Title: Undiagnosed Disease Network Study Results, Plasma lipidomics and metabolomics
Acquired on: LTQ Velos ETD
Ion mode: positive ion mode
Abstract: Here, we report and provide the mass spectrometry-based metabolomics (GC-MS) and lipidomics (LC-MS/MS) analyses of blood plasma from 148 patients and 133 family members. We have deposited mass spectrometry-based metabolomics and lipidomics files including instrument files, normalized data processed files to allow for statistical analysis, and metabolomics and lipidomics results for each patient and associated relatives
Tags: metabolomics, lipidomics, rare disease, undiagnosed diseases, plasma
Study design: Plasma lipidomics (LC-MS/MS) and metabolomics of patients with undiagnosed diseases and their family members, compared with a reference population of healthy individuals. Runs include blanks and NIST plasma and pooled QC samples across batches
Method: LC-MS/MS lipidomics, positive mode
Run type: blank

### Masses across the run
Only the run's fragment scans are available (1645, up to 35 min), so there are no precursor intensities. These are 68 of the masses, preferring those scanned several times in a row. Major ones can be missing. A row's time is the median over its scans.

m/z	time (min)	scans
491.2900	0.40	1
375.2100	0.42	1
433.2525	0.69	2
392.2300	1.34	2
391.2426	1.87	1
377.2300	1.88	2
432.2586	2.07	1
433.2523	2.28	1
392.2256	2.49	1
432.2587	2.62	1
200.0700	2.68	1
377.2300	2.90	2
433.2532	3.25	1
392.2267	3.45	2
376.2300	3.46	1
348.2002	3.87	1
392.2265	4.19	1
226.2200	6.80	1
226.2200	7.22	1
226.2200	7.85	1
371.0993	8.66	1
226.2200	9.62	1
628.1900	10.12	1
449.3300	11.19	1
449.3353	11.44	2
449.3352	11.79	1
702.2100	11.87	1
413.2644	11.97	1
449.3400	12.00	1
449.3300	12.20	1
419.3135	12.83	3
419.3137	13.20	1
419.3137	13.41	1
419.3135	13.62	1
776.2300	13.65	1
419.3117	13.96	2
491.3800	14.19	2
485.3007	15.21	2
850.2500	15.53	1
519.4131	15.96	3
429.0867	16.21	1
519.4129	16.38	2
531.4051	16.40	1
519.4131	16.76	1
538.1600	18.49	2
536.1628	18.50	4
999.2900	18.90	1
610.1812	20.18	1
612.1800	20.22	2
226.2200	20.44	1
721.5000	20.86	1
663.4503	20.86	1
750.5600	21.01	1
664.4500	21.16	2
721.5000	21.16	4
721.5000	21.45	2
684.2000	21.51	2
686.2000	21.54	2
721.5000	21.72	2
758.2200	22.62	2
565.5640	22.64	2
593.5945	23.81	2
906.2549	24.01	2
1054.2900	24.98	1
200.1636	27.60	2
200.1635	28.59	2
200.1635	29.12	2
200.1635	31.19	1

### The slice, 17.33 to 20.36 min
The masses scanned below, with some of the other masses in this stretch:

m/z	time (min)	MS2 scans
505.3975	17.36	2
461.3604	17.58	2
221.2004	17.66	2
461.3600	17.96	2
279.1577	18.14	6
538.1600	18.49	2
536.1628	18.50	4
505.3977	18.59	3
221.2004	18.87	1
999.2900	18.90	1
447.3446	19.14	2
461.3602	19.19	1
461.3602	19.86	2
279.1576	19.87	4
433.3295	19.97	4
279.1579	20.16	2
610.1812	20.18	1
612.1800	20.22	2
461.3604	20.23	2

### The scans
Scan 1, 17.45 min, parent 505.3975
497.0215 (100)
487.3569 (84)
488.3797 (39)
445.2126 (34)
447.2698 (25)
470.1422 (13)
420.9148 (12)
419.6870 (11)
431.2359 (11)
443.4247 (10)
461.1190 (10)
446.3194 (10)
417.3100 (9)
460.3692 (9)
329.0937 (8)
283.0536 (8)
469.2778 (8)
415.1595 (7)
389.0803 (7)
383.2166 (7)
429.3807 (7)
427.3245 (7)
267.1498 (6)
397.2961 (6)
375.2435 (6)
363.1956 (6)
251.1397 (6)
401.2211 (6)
Best ion formula, uncertain: C30H53N2O4+. A better scan would help confirm this. Much of the strong signal is not assigned to this ion.

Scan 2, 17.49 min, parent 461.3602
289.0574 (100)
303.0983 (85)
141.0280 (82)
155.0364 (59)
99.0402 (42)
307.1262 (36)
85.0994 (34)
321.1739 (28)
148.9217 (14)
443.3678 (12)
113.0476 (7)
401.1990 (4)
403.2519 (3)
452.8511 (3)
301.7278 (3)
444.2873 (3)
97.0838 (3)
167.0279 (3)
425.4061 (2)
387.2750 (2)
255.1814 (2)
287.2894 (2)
Best ion formula, uncertain: C29H49O4+. A better scan would help confirm this. Much of the strong signal is not assigned to this ion.

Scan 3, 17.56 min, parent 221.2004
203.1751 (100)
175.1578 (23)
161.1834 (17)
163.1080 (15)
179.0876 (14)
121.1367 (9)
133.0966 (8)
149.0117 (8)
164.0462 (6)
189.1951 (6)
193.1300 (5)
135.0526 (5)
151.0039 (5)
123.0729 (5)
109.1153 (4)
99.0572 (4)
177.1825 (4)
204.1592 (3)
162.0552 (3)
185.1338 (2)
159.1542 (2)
Neutral losses: C2H6O to 175.1578.

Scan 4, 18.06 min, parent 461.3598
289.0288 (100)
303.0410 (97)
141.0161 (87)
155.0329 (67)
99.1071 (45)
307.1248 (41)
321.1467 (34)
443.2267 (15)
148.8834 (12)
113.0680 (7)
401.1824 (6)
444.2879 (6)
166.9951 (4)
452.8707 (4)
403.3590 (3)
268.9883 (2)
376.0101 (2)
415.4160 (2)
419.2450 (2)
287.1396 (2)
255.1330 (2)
Best ion formula, uncertain: C29H49O4+. A better scan would help confirm this. Much of the strong signal is not assigned to this ion.

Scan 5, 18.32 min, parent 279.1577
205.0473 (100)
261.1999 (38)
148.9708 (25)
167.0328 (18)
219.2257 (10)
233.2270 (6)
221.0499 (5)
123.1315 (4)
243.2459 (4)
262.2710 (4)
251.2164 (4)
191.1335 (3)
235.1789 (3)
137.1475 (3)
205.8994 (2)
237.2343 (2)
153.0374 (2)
Best ion formula, uncertain: C16H23O4+. A better scan would help confirm this. Much of the strong signal is not assigned to this ion.

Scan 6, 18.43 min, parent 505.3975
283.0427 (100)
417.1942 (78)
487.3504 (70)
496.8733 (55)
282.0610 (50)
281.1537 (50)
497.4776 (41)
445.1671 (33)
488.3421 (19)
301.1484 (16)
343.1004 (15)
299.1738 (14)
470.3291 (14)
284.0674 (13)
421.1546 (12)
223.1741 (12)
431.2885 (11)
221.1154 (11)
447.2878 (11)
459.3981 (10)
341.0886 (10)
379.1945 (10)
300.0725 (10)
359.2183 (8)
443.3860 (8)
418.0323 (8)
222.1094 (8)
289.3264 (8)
Reads as siloxane background ion. A better scan would help confirm this. Confidence 0.88.

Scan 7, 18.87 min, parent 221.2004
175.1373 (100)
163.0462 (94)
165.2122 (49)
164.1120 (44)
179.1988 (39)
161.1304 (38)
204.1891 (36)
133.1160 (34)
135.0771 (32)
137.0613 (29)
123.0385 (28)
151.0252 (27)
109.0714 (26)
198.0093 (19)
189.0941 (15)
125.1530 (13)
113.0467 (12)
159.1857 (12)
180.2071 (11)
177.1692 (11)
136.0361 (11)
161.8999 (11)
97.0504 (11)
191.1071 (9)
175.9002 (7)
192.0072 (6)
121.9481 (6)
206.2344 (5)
Best ion formula, uncertain: C14H25N2+. Much of the strong signal is not assigned to this ion.

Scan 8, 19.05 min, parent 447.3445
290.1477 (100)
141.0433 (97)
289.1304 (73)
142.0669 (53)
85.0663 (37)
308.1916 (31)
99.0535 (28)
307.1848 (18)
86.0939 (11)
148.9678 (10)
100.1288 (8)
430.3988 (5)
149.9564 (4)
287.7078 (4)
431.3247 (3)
Best ion formula, uncertain: C28H47O4+. A better scan would help confirm this. Much of the strong signal is not assigned to this ion.

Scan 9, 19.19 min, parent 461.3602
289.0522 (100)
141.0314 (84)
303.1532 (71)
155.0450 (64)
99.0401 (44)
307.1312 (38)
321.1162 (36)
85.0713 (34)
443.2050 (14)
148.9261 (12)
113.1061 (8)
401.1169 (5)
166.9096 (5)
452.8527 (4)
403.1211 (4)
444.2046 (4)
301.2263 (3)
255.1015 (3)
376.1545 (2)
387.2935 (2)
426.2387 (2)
Best ion formula, uncertain: C29H49O4+. A better scan would help confirm this. Much of the strong signal is not assigned to this ion.

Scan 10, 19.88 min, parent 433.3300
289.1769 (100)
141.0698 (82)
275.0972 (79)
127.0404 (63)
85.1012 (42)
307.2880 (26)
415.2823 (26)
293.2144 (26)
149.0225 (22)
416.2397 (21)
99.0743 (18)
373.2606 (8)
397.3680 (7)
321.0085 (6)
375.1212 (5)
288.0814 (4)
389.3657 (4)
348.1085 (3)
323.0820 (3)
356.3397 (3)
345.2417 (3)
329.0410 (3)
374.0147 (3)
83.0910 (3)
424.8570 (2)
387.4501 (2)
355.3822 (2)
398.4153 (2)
Best ion formula, uncertain: C27H45O4+.

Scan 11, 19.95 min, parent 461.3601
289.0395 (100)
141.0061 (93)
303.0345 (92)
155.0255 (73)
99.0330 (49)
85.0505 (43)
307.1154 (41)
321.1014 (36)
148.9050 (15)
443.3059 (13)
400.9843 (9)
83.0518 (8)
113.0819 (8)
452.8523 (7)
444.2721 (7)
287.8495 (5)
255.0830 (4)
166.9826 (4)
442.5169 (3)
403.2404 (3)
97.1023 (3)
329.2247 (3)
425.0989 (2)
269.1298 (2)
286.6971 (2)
Best ion formula, uncertain: C29H49O4+. A better scan would help confirm this. Much of the strong signal is not assigned to this ion.

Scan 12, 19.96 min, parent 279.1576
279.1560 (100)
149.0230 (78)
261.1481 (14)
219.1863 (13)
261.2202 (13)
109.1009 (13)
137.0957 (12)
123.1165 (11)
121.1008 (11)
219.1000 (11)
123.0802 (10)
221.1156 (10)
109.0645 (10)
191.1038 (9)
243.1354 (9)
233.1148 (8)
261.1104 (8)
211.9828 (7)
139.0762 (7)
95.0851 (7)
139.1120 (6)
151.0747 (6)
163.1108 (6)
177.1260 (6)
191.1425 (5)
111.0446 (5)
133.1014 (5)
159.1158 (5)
Likely formula C16H22O4 ([M+H]+, ion C16H23O4+). Confidence 0.85.
Peak assignments:
m/z 279.1560 precursor
m/z 261.1481 C16H21O3+ loss of H2O
m/z 221.1156 C13H17O3+ loss of C3H6O
m/z 219.1000 C13H15O3+ loss of C3H8O
m/z 191.1425 C13H19O+ loss of C3H4O3
m/z 177.1260 C12H17O+
m/z 163.1108 C11H15O+
m/z 159.1158 C12H15+
m/z 151.0747 C9H11O2+
m/z 149.0230 C8H5O3+
m/z 139.1120 C9H15O+
m/z 139.0762 C8H11O2+
m/z 137.0957 C9H13O+
m/z 133.1014 C10H13+
m/z 123.1165 C9H15+
m/z 123.0802 C8H11O+
m/z 121.1008 C9H13+
m/z 111.0446 C6H7O2+
m/z 109.1009 C8H13+
m/z 109.0645 C7H9O+
m/z 95.0851 C7H11+
Possible structures for C16H22O4 [M+H]+ (probability):
Dibutyl phthalate, CCCCOC(=O)c1ccccc1C(=O)OCCCC: 0.16
Octyl hydrogen phthalate, CCCCCCCCOC(=O)c1ccccc1C(=O)O: 0.05
bis(prop-1-ynyl) decanedioate, CC#COC(=O)CCCCCCCCC(=O)OC#CC: 0.04
none of these: 0.75

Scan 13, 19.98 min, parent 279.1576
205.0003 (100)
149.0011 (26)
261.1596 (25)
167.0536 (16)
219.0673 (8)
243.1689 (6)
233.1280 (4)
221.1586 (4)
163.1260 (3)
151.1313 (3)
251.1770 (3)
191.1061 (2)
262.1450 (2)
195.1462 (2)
The ion is C16H23O4+. A better scan would help confirm this. Much of the strong signal is not assigned to this ion.

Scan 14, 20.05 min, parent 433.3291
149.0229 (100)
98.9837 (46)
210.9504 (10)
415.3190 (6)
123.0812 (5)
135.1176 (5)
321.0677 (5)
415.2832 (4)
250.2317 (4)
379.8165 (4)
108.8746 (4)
Best ion formula, uncertain: C27H45O4+. Confidence 0.58.
Peak assignments:
m/z 415.3190 C27H43O3+ loss of H2O
m/z 149.0229 C8H5O3+
m/z 135.1176 C10H15+
m/z 123.0812 C8H11O+
Possible structures for C27H44O4 [M+H]+ (probability):
2-O-decyl 1-O-nonyl benzene-1,2-dicarboxylate, CCCCCCCCCCOC(=O)c1ccccc1C(=O)OCCCCCCCCC: 0.16
none of these: 0.84

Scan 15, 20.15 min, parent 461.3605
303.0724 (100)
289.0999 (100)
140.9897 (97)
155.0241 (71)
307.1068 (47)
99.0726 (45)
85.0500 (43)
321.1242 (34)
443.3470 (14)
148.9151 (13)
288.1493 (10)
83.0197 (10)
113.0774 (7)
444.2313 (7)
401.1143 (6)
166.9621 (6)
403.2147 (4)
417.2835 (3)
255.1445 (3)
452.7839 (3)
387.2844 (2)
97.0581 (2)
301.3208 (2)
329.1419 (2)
Best ion formula, uncertain: C29H49O4+. A better scan would help confirm this. Much of the strong signal is not assigned to this ion.

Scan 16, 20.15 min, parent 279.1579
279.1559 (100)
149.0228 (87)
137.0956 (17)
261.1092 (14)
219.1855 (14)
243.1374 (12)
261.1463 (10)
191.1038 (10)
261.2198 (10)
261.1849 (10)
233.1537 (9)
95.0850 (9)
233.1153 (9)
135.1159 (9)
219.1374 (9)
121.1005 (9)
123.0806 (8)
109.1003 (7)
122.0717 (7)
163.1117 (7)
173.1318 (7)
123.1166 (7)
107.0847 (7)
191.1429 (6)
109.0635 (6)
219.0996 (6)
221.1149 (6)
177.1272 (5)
Likely formula C16H22O4 ([M+H]+, ion C16H23O4+). Confidence 1.00.
Peak assignments:
m/z 279.1559 precursor
m/z 243.1374 C16H19O2+ loss of 2 H2O
m/z 233.1537 C15H21O2+ loss of CH2O2
m/z 219.1374 C14H19O2+ loss of C2H4O2
m/z 191.1429 C13H19O+ loss of C3H4O3
m/z 177.1272 C12H17O+
m/z 173.1318 C13H17+
m/z 163.1117 C11H15O+
m/z 149.0228 C8H5O3+
m/z 137.0956 C9H13O+
m/z 135.1159 C10H15+
m/z 123.1166 C9H15+
m/z 123.0806 C8H11O+
m/z 121.1005 C9H13+
m/z 109.1003 C8H13+
m/z 109.0635 C7H9O+
m/z 107.0847 C8H11+
m/z 95.0850 C7H11+
Possible structures for C16H22O4 [M+H]+ (probability):
Dibutyl phthalate, CCCCOC(=O)c1ccccc1C(=O)OCCCC: 0.26
Octyl hydrogen phthalate, CCCCCCCCOC(=O)c1ccccc1C(=O)O: 0.04
none of these: 0.70

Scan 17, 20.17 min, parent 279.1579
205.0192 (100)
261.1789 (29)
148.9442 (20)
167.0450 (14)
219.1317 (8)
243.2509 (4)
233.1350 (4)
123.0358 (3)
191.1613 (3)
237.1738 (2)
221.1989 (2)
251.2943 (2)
The ion is C16H23O4+. A better scan would help confirm this. Much of the strong signal is not assigned to this ion.

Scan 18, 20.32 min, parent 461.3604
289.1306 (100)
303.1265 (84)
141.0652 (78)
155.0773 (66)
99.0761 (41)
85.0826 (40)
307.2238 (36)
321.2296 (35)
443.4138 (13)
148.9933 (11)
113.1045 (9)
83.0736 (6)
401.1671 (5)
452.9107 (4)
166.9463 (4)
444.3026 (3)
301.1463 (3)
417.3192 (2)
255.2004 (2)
Best ion formula, uncertain: C29H49O4+. A better scan would help confirm this. Much of the strong signal is not assigned to this ion.

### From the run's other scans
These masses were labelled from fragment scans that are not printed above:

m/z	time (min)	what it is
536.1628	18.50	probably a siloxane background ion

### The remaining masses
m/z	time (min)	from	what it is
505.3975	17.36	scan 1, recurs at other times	tentatively C30H53N2O4+ (the spectrum may be mixed) (perhaps background, or a peak's tail)
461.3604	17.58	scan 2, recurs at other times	tentatively C29H49O4+ (the spectrum may be mixed) (perhaps background, or a peak's tail)
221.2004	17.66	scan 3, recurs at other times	no label (perhaps background, or a peak's tail)
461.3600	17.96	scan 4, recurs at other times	tentatively C29H49O4+ (the spectrum may be mixed) (perhaps background, or a peak's tail)
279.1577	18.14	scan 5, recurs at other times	tentatively C16H23O4+ (the spectrum may be mixed) (perhaps background, or a peak's tail)
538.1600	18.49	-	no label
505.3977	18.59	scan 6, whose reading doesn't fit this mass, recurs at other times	no label (perhaps background, or a peak's tail)
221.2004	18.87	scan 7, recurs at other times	tentatively C14H25N2+ (the spectrum may be mixed) (perhaps background, or a peak's tail)
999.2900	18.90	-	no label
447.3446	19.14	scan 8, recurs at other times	tentatively C28H47O4+ (the spectrum may be mixed) (perhaps background, or a peak's tail)
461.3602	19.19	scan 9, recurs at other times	tentatively C29H49O4+ (the spectrum may be mixed) (perhaps background, or a peak's tail)
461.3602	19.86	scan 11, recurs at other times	tentatively C29H49O4+ (the spectrum may be mixed) (perhaps background, or a peak's tail)
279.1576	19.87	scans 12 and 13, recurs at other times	probably C16H22O4 [M+H]+ (perhaps background, or a peak's tail)
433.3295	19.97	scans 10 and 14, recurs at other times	tentatively C27H45O4+ (perhaps background, or a peak's tail)
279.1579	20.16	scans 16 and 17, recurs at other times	probably C16H22O4 [M+H]+ (perhaps background, or a peak's tail)
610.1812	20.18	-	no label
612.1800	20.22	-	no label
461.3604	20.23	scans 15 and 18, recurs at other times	tentatively C29H49O4+ (the spectrum may be mixed) (perhaps background, or a peak's tail)